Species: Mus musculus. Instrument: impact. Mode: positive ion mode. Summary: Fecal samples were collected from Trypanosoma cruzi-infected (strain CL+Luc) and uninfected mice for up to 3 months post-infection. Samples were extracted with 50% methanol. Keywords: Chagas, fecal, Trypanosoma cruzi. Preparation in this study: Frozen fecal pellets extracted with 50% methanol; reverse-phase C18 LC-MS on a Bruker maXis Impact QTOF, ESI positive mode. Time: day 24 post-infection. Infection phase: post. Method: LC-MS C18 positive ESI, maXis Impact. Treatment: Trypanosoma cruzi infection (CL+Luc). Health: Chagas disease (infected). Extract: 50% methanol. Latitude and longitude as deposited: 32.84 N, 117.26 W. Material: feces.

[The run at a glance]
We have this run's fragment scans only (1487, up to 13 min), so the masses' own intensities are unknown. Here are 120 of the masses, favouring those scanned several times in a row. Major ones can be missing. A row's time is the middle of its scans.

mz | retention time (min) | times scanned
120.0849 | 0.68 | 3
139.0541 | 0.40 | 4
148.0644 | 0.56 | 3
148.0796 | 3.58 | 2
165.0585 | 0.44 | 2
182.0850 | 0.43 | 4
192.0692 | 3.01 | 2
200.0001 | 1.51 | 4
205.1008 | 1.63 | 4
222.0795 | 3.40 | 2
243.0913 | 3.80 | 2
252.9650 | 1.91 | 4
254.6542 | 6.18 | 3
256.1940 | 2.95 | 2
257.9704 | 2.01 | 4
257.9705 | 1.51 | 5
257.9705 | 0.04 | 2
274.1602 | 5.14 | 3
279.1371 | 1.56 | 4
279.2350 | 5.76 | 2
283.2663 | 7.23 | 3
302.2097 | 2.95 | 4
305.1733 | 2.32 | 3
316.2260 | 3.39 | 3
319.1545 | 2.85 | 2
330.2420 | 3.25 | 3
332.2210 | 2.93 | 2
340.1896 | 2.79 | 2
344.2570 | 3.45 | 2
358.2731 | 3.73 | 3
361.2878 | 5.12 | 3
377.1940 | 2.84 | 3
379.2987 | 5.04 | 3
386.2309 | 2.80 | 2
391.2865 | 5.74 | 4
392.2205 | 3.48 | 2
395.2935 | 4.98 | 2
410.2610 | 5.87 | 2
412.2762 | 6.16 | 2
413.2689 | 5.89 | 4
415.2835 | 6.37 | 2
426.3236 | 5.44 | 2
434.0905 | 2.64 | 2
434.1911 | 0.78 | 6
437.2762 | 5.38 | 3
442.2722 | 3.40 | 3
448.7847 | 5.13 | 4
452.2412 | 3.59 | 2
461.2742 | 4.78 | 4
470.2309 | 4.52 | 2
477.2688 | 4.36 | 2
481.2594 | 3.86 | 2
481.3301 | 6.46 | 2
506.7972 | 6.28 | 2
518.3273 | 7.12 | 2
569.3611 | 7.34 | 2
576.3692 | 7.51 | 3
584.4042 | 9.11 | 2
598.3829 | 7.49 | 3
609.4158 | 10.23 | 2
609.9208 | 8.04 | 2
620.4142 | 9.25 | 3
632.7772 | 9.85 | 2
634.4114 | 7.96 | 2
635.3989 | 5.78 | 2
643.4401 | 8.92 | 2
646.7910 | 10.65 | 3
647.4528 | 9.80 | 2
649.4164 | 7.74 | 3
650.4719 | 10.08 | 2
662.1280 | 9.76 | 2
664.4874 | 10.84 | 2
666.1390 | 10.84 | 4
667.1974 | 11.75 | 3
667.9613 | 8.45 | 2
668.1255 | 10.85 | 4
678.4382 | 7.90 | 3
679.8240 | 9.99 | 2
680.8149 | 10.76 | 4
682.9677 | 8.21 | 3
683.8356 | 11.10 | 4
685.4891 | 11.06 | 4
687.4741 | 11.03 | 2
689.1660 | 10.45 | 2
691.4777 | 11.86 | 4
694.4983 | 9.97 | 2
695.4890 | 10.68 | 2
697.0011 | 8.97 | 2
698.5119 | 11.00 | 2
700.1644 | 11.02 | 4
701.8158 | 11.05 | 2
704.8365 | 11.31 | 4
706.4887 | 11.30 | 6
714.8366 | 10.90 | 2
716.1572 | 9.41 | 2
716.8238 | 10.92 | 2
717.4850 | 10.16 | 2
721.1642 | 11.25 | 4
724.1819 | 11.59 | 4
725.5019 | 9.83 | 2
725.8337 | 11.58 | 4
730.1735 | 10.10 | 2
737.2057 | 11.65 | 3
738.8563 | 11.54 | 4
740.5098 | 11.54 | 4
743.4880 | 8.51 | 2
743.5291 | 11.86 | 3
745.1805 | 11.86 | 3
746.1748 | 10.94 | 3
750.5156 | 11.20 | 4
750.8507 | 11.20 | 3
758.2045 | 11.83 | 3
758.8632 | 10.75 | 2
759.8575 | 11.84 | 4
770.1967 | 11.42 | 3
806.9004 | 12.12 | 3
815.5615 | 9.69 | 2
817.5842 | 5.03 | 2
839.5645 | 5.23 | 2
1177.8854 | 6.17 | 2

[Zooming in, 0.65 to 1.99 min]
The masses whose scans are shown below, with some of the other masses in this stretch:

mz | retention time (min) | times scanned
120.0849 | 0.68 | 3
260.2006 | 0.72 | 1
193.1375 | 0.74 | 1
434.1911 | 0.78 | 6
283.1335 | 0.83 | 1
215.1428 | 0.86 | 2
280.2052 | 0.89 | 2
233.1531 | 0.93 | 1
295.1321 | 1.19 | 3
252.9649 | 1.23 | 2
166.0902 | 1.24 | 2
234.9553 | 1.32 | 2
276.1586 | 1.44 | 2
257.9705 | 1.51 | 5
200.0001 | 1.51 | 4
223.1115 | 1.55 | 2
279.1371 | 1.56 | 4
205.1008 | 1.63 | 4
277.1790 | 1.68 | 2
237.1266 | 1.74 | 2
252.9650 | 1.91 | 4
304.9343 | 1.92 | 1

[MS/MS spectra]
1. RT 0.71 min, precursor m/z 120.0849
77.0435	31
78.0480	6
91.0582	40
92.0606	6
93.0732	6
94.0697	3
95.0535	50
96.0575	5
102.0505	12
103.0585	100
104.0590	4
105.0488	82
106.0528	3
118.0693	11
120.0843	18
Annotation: Best ion formula, uncertain: C5H14NS+. The call may need more than this one scan.

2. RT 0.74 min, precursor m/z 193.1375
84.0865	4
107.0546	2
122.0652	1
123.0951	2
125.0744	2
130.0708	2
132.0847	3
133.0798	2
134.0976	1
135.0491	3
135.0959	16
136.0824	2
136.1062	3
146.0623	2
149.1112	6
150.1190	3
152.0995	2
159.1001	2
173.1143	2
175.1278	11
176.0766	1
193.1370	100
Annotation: Candidate ion formulas, none certain: C8H21N2OS+, score 0.54. If right, neutral C8H20N2OS, [M+H]+. Assuming C8H21N2OS+: peaks explained: 149.1112 C6H17N2S+, 135.0959 C5H15N2S+, 133.0798 C5H13N2S+, 132.0847 C6H14NS+, 122.0652 C4H12NOS+. Precursor loses C5H8 to 125.0744.

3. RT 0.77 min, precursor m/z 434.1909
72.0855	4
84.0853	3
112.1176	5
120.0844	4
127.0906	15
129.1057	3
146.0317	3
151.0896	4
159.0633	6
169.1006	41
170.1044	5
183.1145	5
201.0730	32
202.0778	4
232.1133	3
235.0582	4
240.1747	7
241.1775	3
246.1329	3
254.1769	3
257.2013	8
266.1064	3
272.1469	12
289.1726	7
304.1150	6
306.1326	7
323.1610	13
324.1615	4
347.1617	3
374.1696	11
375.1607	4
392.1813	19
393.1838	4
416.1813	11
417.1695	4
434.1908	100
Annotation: Best ion formula, uncertain: C17H32N5O4S2+. This scan alone may not settle the call.

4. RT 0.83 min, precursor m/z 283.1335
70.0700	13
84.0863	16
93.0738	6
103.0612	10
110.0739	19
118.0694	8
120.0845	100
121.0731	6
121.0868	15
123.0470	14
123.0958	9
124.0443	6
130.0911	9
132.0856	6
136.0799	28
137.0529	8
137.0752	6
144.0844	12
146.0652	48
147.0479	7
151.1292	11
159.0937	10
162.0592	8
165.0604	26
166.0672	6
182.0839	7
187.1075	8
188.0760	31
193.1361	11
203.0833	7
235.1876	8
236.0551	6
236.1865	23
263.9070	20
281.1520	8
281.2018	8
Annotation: No annotation.

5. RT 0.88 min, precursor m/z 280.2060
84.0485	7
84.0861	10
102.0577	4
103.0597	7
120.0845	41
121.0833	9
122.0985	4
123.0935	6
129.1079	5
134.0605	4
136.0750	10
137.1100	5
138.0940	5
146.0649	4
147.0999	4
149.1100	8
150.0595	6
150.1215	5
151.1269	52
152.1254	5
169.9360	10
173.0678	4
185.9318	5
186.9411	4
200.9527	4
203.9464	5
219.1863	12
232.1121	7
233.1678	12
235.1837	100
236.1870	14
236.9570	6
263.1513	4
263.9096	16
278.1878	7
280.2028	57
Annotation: Precursor loses CH3NO to 235.1837.

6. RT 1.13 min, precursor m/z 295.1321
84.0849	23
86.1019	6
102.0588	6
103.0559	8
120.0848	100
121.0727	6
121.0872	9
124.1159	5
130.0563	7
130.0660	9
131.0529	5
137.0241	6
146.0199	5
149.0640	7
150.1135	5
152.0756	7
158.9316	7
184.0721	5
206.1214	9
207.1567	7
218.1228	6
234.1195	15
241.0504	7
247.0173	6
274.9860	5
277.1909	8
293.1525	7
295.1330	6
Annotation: Best ion formula, uncertain: C14H19N2O5+. Some main peaks are unassigned, so the spectrum may be mixed.

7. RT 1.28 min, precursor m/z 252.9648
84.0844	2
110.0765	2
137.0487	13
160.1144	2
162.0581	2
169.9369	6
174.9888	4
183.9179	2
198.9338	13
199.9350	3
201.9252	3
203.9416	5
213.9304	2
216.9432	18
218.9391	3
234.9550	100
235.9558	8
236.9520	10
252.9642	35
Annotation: Reads as inorganic or metal-containing ion.

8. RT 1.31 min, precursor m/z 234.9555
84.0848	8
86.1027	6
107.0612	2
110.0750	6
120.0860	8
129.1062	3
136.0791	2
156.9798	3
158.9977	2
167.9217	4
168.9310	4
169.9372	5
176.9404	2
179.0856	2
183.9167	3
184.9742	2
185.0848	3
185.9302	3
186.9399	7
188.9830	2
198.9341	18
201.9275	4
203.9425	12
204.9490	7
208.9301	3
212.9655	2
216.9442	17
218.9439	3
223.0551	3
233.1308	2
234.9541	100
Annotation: Reads as inorganic or metal-containing ion.

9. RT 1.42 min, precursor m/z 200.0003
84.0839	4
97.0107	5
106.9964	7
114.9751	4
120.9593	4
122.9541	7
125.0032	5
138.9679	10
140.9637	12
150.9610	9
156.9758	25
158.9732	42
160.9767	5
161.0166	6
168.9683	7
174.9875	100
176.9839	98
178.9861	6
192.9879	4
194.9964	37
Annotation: Reads as inorganic or metal-containing ion.

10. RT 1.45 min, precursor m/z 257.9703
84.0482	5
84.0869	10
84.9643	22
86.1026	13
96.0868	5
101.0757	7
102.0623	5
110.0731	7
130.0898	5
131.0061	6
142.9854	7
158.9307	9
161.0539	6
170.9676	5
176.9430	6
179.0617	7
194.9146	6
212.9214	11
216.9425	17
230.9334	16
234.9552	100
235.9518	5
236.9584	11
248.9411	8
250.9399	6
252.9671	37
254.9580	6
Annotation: Reads as inorganic or metal-containing ion.

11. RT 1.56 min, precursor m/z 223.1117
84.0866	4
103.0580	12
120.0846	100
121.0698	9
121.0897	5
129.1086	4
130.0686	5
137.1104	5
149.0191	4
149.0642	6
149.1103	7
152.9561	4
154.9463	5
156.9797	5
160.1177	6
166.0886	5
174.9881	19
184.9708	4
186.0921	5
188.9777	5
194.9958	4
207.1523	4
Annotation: Candidate ion formulas, none certain: C8H19N2O3S+, score 0.10.

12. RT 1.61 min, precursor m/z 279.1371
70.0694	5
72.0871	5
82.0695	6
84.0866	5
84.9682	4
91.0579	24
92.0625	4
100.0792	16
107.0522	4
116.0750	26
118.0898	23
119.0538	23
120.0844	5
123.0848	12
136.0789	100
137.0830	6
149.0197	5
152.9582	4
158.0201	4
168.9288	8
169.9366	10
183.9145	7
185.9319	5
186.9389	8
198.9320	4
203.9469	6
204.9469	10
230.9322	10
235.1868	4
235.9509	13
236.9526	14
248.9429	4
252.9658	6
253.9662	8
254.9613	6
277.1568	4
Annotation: Best ion formula, uncertain: C14H19N2O4+. This scan alone may not settle the call. Some main peaks are unassigned, so the spectrum may be mixed.

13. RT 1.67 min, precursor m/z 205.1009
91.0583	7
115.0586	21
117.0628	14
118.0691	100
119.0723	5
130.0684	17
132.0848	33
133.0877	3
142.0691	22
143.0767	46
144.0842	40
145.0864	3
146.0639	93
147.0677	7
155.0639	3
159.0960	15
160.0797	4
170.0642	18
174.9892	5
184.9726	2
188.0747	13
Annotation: Ion C11H13N2O2+, likely [M+H]+ of C11H12N2O2; structure open. Some main peaks are unassigned, so the spectrum may be mixed.

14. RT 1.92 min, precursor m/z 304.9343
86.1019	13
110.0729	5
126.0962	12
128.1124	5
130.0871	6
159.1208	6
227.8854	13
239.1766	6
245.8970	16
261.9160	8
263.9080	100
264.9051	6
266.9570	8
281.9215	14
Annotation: Reads as inorganic or metal-containing ion.

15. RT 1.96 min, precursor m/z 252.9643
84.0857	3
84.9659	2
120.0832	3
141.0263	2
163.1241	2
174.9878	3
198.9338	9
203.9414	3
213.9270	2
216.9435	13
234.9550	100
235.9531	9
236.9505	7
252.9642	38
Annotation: Reads as inorganic or metal-containing ion.

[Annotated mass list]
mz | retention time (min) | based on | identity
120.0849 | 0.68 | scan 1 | tentatively C5H14NS+
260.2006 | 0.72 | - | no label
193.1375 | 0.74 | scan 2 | no label
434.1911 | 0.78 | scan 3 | tentatively C17H32N5O4S2+
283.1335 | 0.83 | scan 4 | no label
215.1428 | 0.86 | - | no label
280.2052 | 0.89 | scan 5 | no label
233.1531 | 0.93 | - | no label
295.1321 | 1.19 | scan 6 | tentatively C14H19N2O5+ (the spectrum may be mixed)
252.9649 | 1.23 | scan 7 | probably an inorganic or metal-containing ion
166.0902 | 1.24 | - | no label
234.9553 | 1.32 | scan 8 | probably an inorganic or metal-containing ion
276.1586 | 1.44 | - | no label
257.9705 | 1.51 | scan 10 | probably an inorganic or metal-containing ion
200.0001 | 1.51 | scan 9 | probably an inorganic or metal-containing ion
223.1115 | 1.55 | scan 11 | no label
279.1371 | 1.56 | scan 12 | tentatively C14H19N2O4+ (the spectrum may be mixed)
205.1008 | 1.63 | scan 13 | probably C11H12N2O2 [M+H]+ (the spectrum may be mixed)
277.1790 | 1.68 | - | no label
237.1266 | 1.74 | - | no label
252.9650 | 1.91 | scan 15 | probably an inorganic or metal-containing ion
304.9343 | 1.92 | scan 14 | probably an inorganic or metal-containing ion